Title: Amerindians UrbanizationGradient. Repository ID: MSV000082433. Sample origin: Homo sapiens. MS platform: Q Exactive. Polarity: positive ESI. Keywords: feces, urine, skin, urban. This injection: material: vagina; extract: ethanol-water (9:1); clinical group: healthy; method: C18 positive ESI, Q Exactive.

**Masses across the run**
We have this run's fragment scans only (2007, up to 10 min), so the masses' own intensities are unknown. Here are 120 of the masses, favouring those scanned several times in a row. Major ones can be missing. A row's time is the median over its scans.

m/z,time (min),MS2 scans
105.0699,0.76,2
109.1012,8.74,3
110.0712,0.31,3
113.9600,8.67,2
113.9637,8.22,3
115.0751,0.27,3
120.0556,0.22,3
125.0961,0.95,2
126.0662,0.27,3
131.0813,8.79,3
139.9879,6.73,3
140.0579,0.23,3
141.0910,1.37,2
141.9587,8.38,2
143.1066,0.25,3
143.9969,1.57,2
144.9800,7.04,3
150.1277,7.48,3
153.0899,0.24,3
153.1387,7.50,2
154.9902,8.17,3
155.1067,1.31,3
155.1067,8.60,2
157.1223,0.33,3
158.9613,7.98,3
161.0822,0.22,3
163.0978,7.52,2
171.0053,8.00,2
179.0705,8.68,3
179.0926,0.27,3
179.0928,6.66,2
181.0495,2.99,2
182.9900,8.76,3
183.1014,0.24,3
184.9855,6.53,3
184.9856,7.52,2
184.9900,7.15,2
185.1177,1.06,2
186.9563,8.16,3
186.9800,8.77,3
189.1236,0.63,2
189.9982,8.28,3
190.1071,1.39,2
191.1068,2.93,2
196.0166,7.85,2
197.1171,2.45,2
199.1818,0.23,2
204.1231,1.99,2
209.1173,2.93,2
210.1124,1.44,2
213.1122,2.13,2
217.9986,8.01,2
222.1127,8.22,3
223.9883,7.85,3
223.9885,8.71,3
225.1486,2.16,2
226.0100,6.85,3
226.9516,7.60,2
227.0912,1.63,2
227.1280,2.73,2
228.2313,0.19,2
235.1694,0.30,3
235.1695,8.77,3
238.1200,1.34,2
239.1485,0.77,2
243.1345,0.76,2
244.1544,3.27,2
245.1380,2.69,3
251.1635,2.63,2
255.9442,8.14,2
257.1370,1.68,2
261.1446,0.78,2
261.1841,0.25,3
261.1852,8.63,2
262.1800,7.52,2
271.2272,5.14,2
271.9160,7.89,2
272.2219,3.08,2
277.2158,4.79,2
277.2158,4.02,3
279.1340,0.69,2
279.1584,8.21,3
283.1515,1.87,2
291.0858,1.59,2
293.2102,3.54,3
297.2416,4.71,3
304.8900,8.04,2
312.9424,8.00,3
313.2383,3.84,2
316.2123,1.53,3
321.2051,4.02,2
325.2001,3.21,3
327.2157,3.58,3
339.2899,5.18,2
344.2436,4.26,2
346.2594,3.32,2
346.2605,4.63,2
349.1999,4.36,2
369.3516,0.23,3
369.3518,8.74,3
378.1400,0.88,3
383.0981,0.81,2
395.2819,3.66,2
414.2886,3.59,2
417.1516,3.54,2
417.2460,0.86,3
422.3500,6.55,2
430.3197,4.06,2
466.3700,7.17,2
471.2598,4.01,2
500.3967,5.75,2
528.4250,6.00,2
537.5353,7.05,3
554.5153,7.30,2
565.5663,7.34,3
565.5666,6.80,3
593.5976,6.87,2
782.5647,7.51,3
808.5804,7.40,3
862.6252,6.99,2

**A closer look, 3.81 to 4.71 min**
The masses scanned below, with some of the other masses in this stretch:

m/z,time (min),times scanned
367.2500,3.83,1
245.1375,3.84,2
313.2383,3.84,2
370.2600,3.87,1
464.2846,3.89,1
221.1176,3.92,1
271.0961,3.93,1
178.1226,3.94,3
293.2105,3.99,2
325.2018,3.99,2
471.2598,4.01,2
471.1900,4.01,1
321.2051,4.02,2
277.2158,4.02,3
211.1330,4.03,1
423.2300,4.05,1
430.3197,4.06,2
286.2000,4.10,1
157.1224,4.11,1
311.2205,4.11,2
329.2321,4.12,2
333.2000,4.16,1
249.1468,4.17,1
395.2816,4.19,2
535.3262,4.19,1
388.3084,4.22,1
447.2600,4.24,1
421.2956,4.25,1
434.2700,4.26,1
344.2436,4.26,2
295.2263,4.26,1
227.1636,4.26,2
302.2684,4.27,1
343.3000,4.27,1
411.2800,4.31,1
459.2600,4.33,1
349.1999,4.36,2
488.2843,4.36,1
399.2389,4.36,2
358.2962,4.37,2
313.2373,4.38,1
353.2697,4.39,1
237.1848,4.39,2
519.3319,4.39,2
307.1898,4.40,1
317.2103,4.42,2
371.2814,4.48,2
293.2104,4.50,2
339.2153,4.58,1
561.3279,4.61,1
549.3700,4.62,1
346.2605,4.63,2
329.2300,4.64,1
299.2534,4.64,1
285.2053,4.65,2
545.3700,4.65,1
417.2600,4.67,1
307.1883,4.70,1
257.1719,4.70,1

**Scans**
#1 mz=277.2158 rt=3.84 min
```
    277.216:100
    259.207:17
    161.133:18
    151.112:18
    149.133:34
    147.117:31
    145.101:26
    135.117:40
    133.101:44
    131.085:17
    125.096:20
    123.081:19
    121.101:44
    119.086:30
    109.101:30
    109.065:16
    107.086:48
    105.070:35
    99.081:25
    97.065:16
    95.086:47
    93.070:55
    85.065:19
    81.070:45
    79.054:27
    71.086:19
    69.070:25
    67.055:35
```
Ion formula C18H29O2+; adduct and structure open.
Annotated peaks:
  67.055 C5H7+
  69.070 C5H9+
  71.086 C5H11+
  79.054 C6H7+ (loss of C12H22O2)
  81.070 C6H9+ (loss of C12H20O2)
  85.065 C5H9O+ (loss of C13H20O)
  93.070 C7H9+ (loss of C11H20O2)
  95.086 C7H11+ (loss of C11H18O2)
  97.065 C6H9O+ (loss of C12H20O)
  99.081 C6H11O+ (loss of C12H18O)
  105.070 C8H9+ (loss of C10H20O2)
  107.086 C8H11+ (loss of C10H18O2)
  109.065 C7H9O+ (loss of C11H20O)
  109.101 C8H13+ (loss of C10H16O2)
  119.086 C9H11+ (loss of C9H18O2)
  123.081 C8H11O+ (loss of C10H18O)
  125.096 C8H13O+ (loss of C10H16O)
  131.085 C10H11+ (loss of C8H18O2)
  133.101 C10H13+ (loss of C8H16O2)
  135.117 C10H15+ (loss of C8H14O2)
  145.101 C11H13+ (loss of C7H16O2)
  147.117 C11H15+ (loss of C7H14O2)
  149.133 C11H17+ (loss of C7H12O2)
  151.112 C10H15O+ (loss of C8H14O)
  161.133 C12H17+ (loss of C6H12O2)
  259.207 C18H27O+ (loss of H2O)
  277.216 C18H29O2+ precursor

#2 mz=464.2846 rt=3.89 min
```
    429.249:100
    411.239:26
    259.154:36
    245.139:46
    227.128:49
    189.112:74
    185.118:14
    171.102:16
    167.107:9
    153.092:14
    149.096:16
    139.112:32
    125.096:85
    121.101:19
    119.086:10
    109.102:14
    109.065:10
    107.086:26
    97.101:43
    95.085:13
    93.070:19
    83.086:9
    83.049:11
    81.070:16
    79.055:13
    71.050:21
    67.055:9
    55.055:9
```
C22H42NO9+; most likely C22H38O9 as [M+NH4]+. No structure assigned.
Annotated peaks:
  55.055 C4H7+
  67.055 C5H7+
  71.050 C4H7O+
  79.055 C6H7+
  81.070 C6H9+
  83.049 C5H7O+
  83.086 C6H11+
  93.070 C7H9+
  95.085 C7H11+
  97.101 C7H13+
  107.086 C8H11+
  109.065 C7H9O+
  109.102 C8H13+
  119.086 C9H11+
  125.096 C8H13O+
  139.112 C9H15O+
  149.096 C10H13O+
  153.092 C9H13O2+
  167.107 C10H15O2+
  171.102 C9H15O3+
  185.118 C10H17O3+
  189.112 C9H17O4+
  227.128 C12H19O4+
  245.139 C12H21O5+
  259.154 C13H23O5+
  411.239 C22H35O7+ (loss of 2 H2O + NH3)
  429.249 C22H37O8+ (loss of H2O + NH3)
Candidates for C22H38O9 [M+NH4]+, with the chance of each:
  COC(=O)CCCCCCCC(=O)OCC(O)COC(=O)CCCCCCCC(=O)O (in silico) 0.05
  COC(=O)CCCCCCCC(=O)OC(CO)COC(=O)CCCCCCCC(=O)O (in silico) 0.04
  COC(=O)CCCCCCCC(=O)OCC(CO)OC(=O)CCCCCCCC(=O)O (in silico) 0.04
  not listed 0.87

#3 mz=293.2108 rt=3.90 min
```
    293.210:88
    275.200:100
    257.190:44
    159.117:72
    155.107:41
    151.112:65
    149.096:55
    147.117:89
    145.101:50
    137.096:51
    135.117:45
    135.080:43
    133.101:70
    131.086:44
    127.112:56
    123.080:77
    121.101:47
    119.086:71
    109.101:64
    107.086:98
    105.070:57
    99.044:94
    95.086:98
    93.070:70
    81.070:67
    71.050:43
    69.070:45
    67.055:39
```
Ion formula C18H29O3+; adduct and structure open. Likely class: Fatty Acyls.
Annotated peaks:
  67.055 C5H7+
  69.070 C5H9+
  71.050 C4H7O+
  81.070 C6H9+
  93.070 C7H9+
  95.086 C7H11+ (loss of C11H18O3)
  99.044 C5H7O2+ (loss of C13H22O)
  105.070 C8H9+ (loss of C10H20O3)
  107.086 C8H11+ (loss of C10H18O3)
  109.101 C8H13+ (loss of C10H16O3)
  119.086 C9H11+ (loss of C9H18O3)
  123.080 C8H11O+ (loss of C10H18O2)
  127.112 C8H15O+ (loss of C10H14O2)
  131.086 C10H11+ (loss of C8H18O3)
  133.101 C10H13+ (loss of C8H16O3)
  135.080 C9H11O+ (loss of C9H18O2)
  135.117 C10H15+ (loss of C8H14O3)
  137.096 C9H13O+ (loss of C9H16O2)
  145.101 C11H13+ (loss of C7H16O3)
  147.117 C11H15+ (loss of C7H14O3)
  149.096 C10H13O+ (loss of C8H16O2)
  151.112 C10H15O+ (loss of C8H14O2)
  155.107 C9H15O2+ (loss of C9H14O)
  159.117 C12H15+ (loss of C6H14O3)
  257.190 C18H25O+ (loss of 2 H2O)
  275.200 C18H27O2+ (loss of H2O)
  293.210 C18H29O3+ precursor

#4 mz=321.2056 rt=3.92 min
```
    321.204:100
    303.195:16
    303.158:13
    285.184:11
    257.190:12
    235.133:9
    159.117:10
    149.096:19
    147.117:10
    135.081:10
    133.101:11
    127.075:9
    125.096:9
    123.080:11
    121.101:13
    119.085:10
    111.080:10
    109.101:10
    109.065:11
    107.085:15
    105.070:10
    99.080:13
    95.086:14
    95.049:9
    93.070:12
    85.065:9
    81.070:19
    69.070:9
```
C19H29O4+; most likely C19H28O4 as [M+H]+. No structure assigned.
Annotated peaks:
  69.070 C5H9+
  81.070 C6H9+
  85.065 C5H9O+
  93.070 C7H9+
  95.049 C6H7O+
  95.086 C7H11+
  99.080 C6H11O+
  105.070 C8H9+
  107.085 C8H11+
  109.065 C7H9O+
  109.101 C8H13+
  111.080 C7H11O+
  119.085 C9H11+
  123.080 C8H11O+ (loss of C11H18O3)
  125.096 C8H13O+ (loss of C11H16O3)
  127.075 C7H11O2+ (loss of C12H18O2)
  133.101 C10H13+ (loss of C9H16O4)
  135.081 C9H11O+ (loss of C10H18O3)
  147.117 C11H15+ (loss of C8H14O4)
  149.096 C10H13O+ (loss of C9H16O3)
  159.117 C12H15+ (loss of C7H14O4)
  235.133 C14H19O3+ (loss of C5H10O)
  257.190 C18H25O+ (loss of CH2O2 + H2O)
  285.184 C19H25O2+ (loss of 2 H2O)
  303.195 C19H27O3+ (loss of H2O)
  321.204 C19H29O4+ precursor

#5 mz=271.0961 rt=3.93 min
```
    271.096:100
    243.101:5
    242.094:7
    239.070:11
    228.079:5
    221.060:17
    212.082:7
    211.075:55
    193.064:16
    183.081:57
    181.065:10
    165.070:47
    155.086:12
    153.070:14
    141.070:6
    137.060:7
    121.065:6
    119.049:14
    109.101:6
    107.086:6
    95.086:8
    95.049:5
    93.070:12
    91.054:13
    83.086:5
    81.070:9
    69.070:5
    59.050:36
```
Tentatively COc1cc(C=Cc2ccc(O)c(C=O)c2)ccc1O or a related isomer (C16H14O4, [M+H]+). Likely class: Stilbenes.
Annotated peaks:
  59.050 C3H7O+
  69.070 C5H9+
  81.070 C6H9+ (loss of C10H6O4)
  91.054 C7H7+ (loss of C9H8O4)
  93.070 C7H9+ (loss of C9H6O4)
  95.049 C6H7O+ (loss of C10H8O3)
  107.086 C8H11+ (loss of C8H4O4)
  119.049 C8H7O+ (loss of C8H8O3)
  121.065 C8H9O+ (loss of C8H6O3)
  137.060 C8H9O2+ (loss of C8H6O2)
  141.070 C11H9+ (loss of C5H6O4)
  153.070 C12H9+ (loss of C4H6O4)
  155.086 C12H11+ (loss of C4H4O4)
  165.070 C13H9+ (loss of C3H6O4)
  181.065 C13H9O+ (loss of C3H6O3)
  183.081 C13H11O+ (loss of C3H4O3)
  193.064 C14H9O+ (loss of C2H6O3)
  211.075 C14H11O2+ (loss of C2H4O2)
  212.082 C14H12O2+•
  221.060 C15H9O2+
  239.070 C15H11O3+ (loss of CH4O)
  242.094 C15H14O3+•
  243.101 C15H15O3+ (loss of CO)
  271.096 C16H15O4+ precursor
Candidates for C16H14O4 [M+H]+, with the chance of each:
  COc1cc(C=Cc2ccc(O)c(C=O)c2)ccc1O 0.12
  COc1cc(C=Cc2ccc(O)cc2)cc(C=O)c1O (in silico) 0.05
  not listed 0.83

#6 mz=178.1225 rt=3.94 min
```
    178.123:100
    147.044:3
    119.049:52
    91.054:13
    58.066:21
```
Ion formula C11H16NO+; adduct and structure open.
Annotated peaks:
  58.066 C3H8N+ (loss of C8H8O)
  91.054 C7H7+ (loss of C4H9NO)
  119.049 C8H7O+ (loss of C3H9N)
  178.123 C11H16NO+ precursor
Candidates for C11H16NO [M]+, with the chance of each:
  (2-formylphenyl)methyl-trimethylazanium, C[N+](C)(C)Cc1ccccc1C=O 0.16
  trimethyl(phenacyl)azanium, C[N+](C)(C)CC(=O)c1ccccc1 0.09
  (3-formylphenyl)methyl-trimethylazanium, C[N+](C)(C)Cc1cccc(C=O)c1 0.06
  not listed 0.69

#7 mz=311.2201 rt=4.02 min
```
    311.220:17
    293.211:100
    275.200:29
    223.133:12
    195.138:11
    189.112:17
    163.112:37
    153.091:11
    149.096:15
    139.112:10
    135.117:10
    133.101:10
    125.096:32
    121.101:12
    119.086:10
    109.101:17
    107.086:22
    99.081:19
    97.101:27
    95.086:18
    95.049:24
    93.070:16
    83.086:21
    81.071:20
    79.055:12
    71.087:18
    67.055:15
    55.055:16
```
Ion formula C18H31O4+; adduct and structure open.
Annotated peaks:
  79.055 C6H7+
  83.086 C6H11+
  93.070 C7H9+
  95.049 C6H7O+
  95.086 C7H11+
  97.101 C7H13+
  99.081 C6H11O+
  107.086 C8H11+
  109.101 C8H13+
  119.086 C9H11+ (loss of C9H20O4)
  125.096 C8H13O+ (loss of C10H18O3)
  133.101 C10H13+ (loss of C8H18O4)
  135.117 C10H15+ (loss of C8H16O4)
  139.112 C9H15O+ (loss of C9H16O3)
  149.096 C10H13O+ (loss of C8H18O3)
  153.091 C9H13O2+ (loss of C9H18O2)
  163.112 C11H15O+ (loss of C7H16O3)
  189.112 C9H17O4+ (loss of C9H14)
  195.138 C12H19O2+ (loss of C6H12O2)
  223.133 C13H19O3+ (loss of C5H12O)
  275.200 C18H27O2+ (loss of 2 H2O)
  293.211 C18H29O3+ (loss of H2O)
  311.220 C18H31O4+ precursor

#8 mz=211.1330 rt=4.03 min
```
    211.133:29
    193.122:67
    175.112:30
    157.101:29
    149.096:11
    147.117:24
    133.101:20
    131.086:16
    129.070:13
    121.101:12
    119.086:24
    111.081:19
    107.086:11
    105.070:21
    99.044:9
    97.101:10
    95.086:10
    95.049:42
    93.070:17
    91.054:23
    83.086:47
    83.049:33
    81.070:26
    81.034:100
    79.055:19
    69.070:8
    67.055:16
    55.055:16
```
Ion formula C12H19O3+; adduct and structure open.
Annotated peaks:
  55.055 C4H7+ (loss of C8H12O3)
  67.055 C5H7+ (loss of C7H12O3)
  69.070 C5H9+ (loss of C7H10O3)
  79.055 C6H7+ (loss of C6H12O3)
  81.034 C5H5O+ (loss of C7H14O2)
  81.070 C6H9+ (loss of C6H10O3)
  83.049 C5H7O+ (loss of C7H12O2)
  83.086 C6H11+ (loss of C6H8O3)
  91.054 C7H7+ (loss of C5H12O3)
  93.070 C7H9+ (loss of C5H10O3)
  95.049 C6H7O+ (loss of C6H12O2)
  95.086 C7H11+ (loss of C5H8O3)
  97.101 C7H13+ (loss of C5H6O3)
  99.044 C5H7O2+ (loss of C7H12O)
  105.070 C8H9+ (loss of C4H10O3)
  107.086 C8H11+ (loss of C4H8O3)
  111.081 C7H11O+ (loss of C5H8O2)
  119.086 C9H11+ (loss of C3H8O3)
  129.070 C10H9+
  131.086 C10H11+
  133.101 C10H13+ (loss of C2H6O3)
  147.117 C11H15+ (loss of CH2O2 + H2O)
  149.096 C10H13O+ (loss of C2H6O2)
  157.101 C12H13+ (loss of 3 H2O)
  175.112 C12H15O+ (loss of 2 H2O)
  193.122 C12H17O2+ (loss of H2O)
  211.133 C12H19O3+ precursor

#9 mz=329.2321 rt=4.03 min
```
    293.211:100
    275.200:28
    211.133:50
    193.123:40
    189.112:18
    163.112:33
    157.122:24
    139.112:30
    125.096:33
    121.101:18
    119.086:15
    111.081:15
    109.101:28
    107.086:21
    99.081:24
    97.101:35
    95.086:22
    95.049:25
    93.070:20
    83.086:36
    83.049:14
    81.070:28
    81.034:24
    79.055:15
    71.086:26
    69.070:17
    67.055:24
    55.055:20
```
C18H33O5+; most likely C18H32O5 as [M+H]+. No structure assigned.
Annotated peaks:
  55.055 C4H7+
  67.055 C5H7+
  69.070 C5H9+
  71.086 C5H11+
  79.055 C6H7+
  81.034 C5H5O+
  81.070 C6H9+
  83.049 C5H7O+
  83.086 C6H11+
  93.070 C7H9+
  95.049 C6H7O+
  95.086 C7H11+
  97.101 C7H13+
  99.081 C6H11O+
  107.086 C8H11+
  109.101 C8H13+
  111.081 C7H11O+
  119.086 C9H11+
  125.096 C8H13O+
  139.112 C9H15O+ (loss of C9H18O4)
  157.122 C9H17O2+ (loss of C9H16O3)
  163.112 C11H15O+
  189.112 C9H17O4+ (loss of C9H16O)
  211.133 C12H19O3+ (loss of C6H14O2)
  275.200 C18H27O2+ (loss of 3 H2O)
  293.211 C18H29O3+ (loss of 2 H2O)

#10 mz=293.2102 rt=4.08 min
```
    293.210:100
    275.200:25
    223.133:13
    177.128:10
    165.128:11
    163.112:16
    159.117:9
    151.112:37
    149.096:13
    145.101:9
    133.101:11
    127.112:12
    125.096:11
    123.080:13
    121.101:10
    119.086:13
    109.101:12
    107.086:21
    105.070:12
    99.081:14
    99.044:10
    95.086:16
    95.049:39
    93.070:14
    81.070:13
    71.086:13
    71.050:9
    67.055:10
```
Ion formula C18H29O3+; adduct and structure open.
Annotated peaks:
  67.055 C5H7+
  71.050 C4H7O+
  71.086 C5H11+
  81.070 C6H9+
  93.070 C7H9+
  95.049 C6H7O+ (loss of C12H22O2)
  95.086 C7H11+ (loss of C11H18O3)
  99.044 C5H7O2+ (loss of C13H22O)
  99.081 C6H11O+ (loss of C12H18O2)
  105.070 C8H9+ (loss of C10H20O3)
  107.086 C8H11+ (loss of C10H18O3)
  109.101 C8H13+ (loss of C10H16O3)
  119.086 C9H11+ (loss of C9H18O3)
  123.080 C8H11O+ (loss of C10H18O2)
  125.096 C8H13O+ (loss of C10H16O2)
  127.112 C8H15O+ (loss of C10H14O2)
  133.101 C10H13+ (loss of C8H16O3)
  145.101 C11H13+ (loss of C7H16O3)
  149.096 C10H13O+ (loss of C8H16O2)
  151.112 C10H15O+ (loss of C8H14O2)
  159.117 C12H15+ (loss of C6H14O3)
  163.112 C11H15O+ (loss of C7H14O2)
  165.128 C11H17O+ (loss of C7H12O2)
  177.128 C12H17O+ (loss of C6H12O2)
  223.133 C13H19O3+ (loss of C5H10)
  275.200 C18H27O2+ (loss of H2O)
  293.210 C18H29O3+ precursor

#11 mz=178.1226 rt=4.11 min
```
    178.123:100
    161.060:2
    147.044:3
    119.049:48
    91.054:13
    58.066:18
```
Ion formula C11H16NO+; adduct and structure open.
Annotated peaks:
  58.066 C3H8N+ (loss of C8H8O)
  91.054 C7H7+ (loss of C4H9NO)
  119.049 C8H7O+ (loss of C3H9N)
  178.123 C11H16NO+ precursor
Candidates for C11H16NO [M]+, with the chance of each:
  (3-formylphenyl)methyl-trimethylazanium, C[N+](C)(C)Cc1cccc(C=O)c1 0.30
  (2-formylphenyl)methyl-trimethylazanium, C[N+](C)(C)Cc1ccccc1C=O 0.27
  trimethyl(phenacyl)azanium, C[N+](C)(C)CC(=O)c1ccccc1 0.16
  (4-formylphenyl)methyl-trimethylazanium, C[N+](C)(C)Cc1ccc(C=O)cc1 0.04
  not listed 0.23

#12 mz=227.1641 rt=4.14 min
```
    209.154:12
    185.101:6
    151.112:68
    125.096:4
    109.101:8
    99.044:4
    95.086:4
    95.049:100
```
Ion formula C13H23O3+; adduct and structure open.
Annotated peaks:
  95.049 C6H7O+ (loss of C7H16O2)
  95.086 C7H11+ (loss of C6H12O3)
  99.044 C5H7O2+ (loss of C8H16O)
  109.101 C8H13+ (loss of C5H10O3)
  125.096 C8H13O+ (loss of C5H10O2)
  151.112 C10H15O+ (loss of C3H8O2)
  209.154 C13H21O2+ (loss of H2O)

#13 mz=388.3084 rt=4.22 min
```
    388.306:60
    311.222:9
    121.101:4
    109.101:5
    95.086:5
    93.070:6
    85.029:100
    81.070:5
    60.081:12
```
A weak lead: CAR 14:0;O, C21H41NO5, [M+H]+.
Annotated peaks:
  60.081 C3H10N+
  81.070 C6H9+
  85.029 C4H5O2+
  93.070 C7H9+
  95.086 C7H11+
  109.101 C8H13+
  311.222 C18H31O4+
  388.306 C21H42NO5+ precursor

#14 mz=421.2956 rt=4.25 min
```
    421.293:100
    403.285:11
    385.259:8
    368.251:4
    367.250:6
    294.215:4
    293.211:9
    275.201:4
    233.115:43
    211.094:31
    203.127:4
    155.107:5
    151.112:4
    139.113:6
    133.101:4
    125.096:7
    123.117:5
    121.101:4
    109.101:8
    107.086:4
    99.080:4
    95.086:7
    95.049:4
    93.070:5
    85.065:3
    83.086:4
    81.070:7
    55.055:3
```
Best ion formula, uncertain: C25H41O5+.

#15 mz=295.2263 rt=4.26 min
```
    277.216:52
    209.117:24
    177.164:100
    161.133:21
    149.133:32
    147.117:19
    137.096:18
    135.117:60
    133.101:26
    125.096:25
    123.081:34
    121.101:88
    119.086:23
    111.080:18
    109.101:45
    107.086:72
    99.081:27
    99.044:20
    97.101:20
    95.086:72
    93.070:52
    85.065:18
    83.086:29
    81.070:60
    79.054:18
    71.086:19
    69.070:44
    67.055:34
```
Ion formula C18H31O3+; adduct and structure open.
Annotated peaks:
  67.055 C5H7+
  69.070 C5H9+
  71.086 C5H11+
  79.054 C6H7+
  81.070 C6H9+
  83.086 C6H11+
  85.065 C5H9O+
  93.070 C7H9+
  95.086 C7H11+
  97.101 C7H13+ (loss of C11H18O3)
  99.044 C5H7O2+ (loss of C13H24O)
  99.081 C6H11O+ (loss of C12H20O2)
  107.086 C8H11+ (loss of C10H20O3)
  109.101 C8H13+ (loss of C10H18O3)
  111.080 C7H11O+ (loss of C11H20O2)
  119.086 C9H11+ (loss of C9H20O3)
  123.081 C8H11O+ (loss of C10H20O2)
  125.096 C8H13O+ (loss of C10H18O2)
  133.101 C10H13+ (loss of C8H18O3)
  135.117 C10H15+ (loss of C8H16O3)
  137.096 C9H13O+ (loss of C9H18O2)
  147.117 C11H15+ (loss of C7H16O3)
  149.133 C11H17+ (loss of C7H14O3)
  161.133 C12H17+ (loss of C6H14O3)
  177.164 C13H21+ (loss of C5H10O3)
  209.117 C12H17O3+ (loss of C6H14)
  277.216 C18H29O2+ (loss of H2O)

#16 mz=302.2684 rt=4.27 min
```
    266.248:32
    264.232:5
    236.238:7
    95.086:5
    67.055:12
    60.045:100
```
Ion formula C17H36NO3+; adduct and structure open.
Annotated peaks:
  60.045 C2H6NO+
  67.055 C5H7+
  95.086 C7H11+
  236.238 C16H30N+
  266.248 C17H32NO+ (loss of 2 H2O)

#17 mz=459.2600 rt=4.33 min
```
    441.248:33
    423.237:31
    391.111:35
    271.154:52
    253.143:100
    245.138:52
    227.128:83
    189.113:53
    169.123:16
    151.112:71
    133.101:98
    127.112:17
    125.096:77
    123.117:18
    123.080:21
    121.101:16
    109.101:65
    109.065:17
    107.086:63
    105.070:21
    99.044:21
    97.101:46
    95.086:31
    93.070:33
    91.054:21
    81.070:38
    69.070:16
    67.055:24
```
Ion formula C23H39O9+; adduct and structure open.
Annotated peaks:
  67.055 C5H7+
  69.070 C5H9+
  81.070 C6H9+
  91.054 C7H7+
  93.070 C7H9+
  95.086 C7H11+
  97.101 C7H13+
  99.044 C5H7O2+
  105.070 C8H9+
  107.086 C8H11+
  109.065 C7H9O+
  109.101 C8H13+
  123.080 C8H11O+
  123.117 C9H15+
  125.096 C8H13O+
  127.112 C8H15O+
  133.101 C10H13+
  151.112 C10H15O+
  169.123 C10H17O2+
  189.113 C9H17O4+
  227.128 C12H19O4+
  245.138 C12H21O5+
  253.143 C14H21O4+
  271.154 C14H23O5+ (loss of C9H16O4)
  423.237 C23H35O7+ (loss of 2 H2O)
  441.248 C23H37O8+ (loss of H2O)

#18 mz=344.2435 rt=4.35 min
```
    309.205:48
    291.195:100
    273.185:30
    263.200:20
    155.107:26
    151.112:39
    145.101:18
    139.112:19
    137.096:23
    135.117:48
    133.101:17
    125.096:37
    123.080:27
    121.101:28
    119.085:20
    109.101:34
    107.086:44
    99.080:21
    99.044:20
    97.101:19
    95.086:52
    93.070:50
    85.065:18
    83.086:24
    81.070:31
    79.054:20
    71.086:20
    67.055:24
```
C18H34NO5+; most likely C18H30O5 as [M+NH4]+. No structure assigned.
Annotated peaks:
  67.055 C5H7+
  71.086 C5H11+
  79.054 C6H7+
  81.070 C6H9+
  83.086 C6H11+
  85.065 C5H9O+
  93.070 C7H9+
  95.086 C7H11+
  97.101 C7H13+
  99.044 C5H7O2+
  99.080 C6H11O+
  107.086 C8H11+
  109.101 C8H13+
  119.085 C9H11+
  123.080 C8H11O+
  125.096 C8H13O+
  133.101 C10H13+
  135.117 C10H15+
  137.096 C9H13O+
  139.112 C9H15O+
  145.101 C11H13+
  151.112 C10H15O+ (loss of C8H19NO4)
  155.107 C9H15O2+ (loss of C9H19NO3)
  263.200 C17H27O2+
  273.185 C18H25O2+
  291.195 C18H27O3+ (loss of 2 H2O + NH3)
  309.205 C18H29O4+ (loss of H2O + NH3)

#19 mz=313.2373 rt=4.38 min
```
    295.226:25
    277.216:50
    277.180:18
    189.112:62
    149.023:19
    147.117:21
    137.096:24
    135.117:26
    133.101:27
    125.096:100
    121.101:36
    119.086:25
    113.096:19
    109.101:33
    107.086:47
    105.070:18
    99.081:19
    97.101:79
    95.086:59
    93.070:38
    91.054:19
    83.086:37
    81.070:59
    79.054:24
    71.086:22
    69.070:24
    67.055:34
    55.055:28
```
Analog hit: FA 18:2;O | [M+H]+ | delta +15.9949 | +O. (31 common, 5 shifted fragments) That gives C18H32O4 ([M+H]+). Likely change: an extra oxygen (hydroxylated or oxidized form). The scaffold is a hypothesis.
Annotated peaks:
  55.055 C4H7+
  67.055 C5H7+
  69.070 C5H9+
  71.086 C5H11+
  79.054 C6H7+
  81.070 C6H9+
  83.086 C6H11+
  91.054 C7H7+
  93.070 C7H9+
  95.086 C7H11+
  97.101 C7H13+
  99.081 C6H11O+
  105.070 C8H9+
  107.086 C8H11+
  109.101 C8H13+
  113.096 C7H13O+
  119.086 C9H11+
  125.096 C8H13O+ (loss of C10H20O3)
  133.101 C10H13+
  135.117 C10H15+ (loss of C8H18O4)
  137.096 C9H13O+ (loss of C9H20O3)
  147.117 C11H15+
  189.112 C9H17O4+ (loss of C9H16)
  277.216 C18H29O2+ (loss of 2 H2O)
  295.226 C18H31O3+ (loss of H2O)

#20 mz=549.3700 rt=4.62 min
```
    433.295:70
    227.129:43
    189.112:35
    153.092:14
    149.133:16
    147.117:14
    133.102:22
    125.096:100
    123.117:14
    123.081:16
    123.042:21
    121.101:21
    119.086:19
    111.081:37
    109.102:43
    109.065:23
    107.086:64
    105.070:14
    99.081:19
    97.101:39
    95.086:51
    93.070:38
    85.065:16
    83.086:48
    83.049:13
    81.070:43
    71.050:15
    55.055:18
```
Small ions: 149.133 C11H17+, 147.117 C11H15+, 133.102 C10H13+, 123.117 C9H15+, 123.081 C8H11O+, 119.086 C9H11+, 111.081 C7H11O+, 109.102 C8H13+, 107.086 C8H11+, 105.070 C8H9+, 99.081 C6H11O+, 97.101 C7H13+, 95.086 C7H11+, 93.070 C7H9+, 85.065 C5H9O+, 83.086 C6H11+, 83.049 C5H7O+, 81.070 C6H9+, 71.050 C4H7O+, 55.055 C4H7+. No confident formula. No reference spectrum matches.

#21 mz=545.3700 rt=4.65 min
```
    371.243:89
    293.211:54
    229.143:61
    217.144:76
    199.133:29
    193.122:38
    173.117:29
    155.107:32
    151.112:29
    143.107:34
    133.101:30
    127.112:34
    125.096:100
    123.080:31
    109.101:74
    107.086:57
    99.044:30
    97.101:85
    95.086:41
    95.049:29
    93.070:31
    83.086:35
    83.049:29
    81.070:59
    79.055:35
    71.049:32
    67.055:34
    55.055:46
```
Small ions: 151.112 C10H15O+, 133.101 C10H13+, 127.112 C8H15O+, 109.101 C8H13+, 107.086 C8H11+, 99.044 C5H7O2+, 97.101 C7H13+, 95.086 C7H11+, 93.070 C7H9+, 83.086 C6H11+, 83.049 C5H7O+, 81.070 C6H9+, 79.055 C6H7+, 71.049 C4H7O+, 67.055 C5H7+, 55.055 C4H7+. Formula candidates: C29H53O9+ 0.39. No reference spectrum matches.

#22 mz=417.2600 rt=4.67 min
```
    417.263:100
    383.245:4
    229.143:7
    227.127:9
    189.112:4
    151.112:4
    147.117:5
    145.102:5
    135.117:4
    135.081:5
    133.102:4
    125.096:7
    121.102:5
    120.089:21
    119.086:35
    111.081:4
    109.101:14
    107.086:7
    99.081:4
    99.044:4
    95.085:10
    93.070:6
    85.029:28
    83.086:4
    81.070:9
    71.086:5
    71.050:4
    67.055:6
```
Best ion formula, uncertain: C23H38NaO5+.
Annotated peaks:
  67.055 C5H7+
  71.050 C4H7O+
  71.086 C5H11+
  81.070 C6H9+
  83.086 C6H11+
  85.029 C4H5O2+
  93.070 C7H9+
  95.085 C7H11+
  99.044 C5H7O2+
  99.081 C6H11O+
  107.086 C8H11+
  109.101 C8H13+
  111.081 C7H11O+
  119.086 C9H11+
  125.096 C8H13O+
  133.102 C10H13+
  135.081 C9H11O+
  135.117 C10H15+
  145.102 C11H13+
  147.117 C11H15+
  151.112 C10H15O+
  189.112 C9H17O4+
  227.127 C12H19O4+ (loss of C11H19NaO)
  229.143 C12H21O4+ (loss of C11H17NaO)
  417.263 C23H38NaO5+ precursor

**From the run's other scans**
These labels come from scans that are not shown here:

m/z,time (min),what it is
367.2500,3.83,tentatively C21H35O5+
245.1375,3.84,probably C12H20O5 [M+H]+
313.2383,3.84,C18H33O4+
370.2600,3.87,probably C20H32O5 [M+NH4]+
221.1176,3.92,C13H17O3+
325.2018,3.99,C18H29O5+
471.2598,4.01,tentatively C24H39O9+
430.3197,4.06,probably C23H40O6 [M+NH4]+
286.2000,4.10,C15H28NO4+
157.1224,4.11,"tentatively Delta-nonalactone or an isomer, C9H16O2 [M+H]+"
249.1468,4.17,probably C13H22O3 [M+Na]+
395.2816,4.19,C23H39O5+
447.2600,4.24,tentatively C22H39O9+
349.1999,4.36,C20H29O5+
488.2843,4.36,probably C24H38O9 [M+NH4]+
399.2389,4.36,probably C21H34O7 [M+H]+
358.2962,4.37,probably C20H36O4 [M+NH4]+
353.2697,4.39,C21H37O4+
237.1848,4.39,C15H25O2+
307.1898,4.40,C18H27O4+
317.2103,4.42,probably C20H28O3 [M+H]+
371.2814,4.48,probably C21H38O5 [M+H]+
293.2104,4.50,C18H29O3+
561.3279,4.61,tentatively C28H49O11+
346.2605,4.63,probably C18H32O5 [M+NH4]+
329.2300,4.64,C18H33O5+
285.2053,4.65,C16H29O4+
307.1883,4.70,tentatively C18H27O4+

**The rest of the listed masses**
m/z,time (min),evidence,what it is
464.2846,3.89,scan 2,probably C22H38O9 [M+NH4]+
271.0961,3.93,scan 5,"tentatively COc1cc(C=Cc2ccc(O)c(C=O)c2)ccc1O or an isomer, C16H14O4 [M+H]+"
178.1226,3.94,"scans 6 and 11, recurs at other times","C11H16NO+ (perhaps background, or a peak's tail)"
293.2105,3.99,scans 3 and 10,C18H29O3+
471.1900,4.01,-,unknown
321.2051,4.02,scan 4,probably C19H28O4 [M+H]+
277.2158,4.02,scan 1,C18H29O2+
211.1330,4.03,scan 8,C12H19O3+
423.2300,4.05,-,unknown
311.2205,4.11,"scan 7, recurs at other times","C18H31O4+ (perhaps background, or a peak's tail)"
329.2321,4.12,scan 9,probably C18H32O5 [M+H]+
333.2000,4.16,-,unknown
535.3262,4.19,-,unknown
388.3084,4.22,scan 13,"tentatively CAR 14:0;O, C21H41NO5 [M+H]+"
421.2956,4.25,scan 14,tentatively C25H41O5+
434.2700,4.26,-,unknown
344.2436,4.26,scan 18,probably C18H30O5 [M+NH4]+
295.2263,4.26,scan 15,C18H31O3+
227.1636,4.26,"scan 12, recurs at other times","C13H23O3+ (perhaps background, or a peak's tail)"
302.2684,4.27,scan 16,C17H36NO3+
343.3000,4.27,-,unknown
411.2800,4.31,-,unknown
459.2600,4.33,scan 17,C23H39O9+
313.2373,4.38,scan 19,probably C18H32O4 [M+H]+
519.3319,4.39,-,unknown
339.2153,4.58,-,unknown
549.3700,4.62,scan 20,unknown
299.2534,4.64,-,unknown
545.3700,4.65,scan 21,unknown
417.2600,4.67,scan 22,tentatively C23H38NaO5+
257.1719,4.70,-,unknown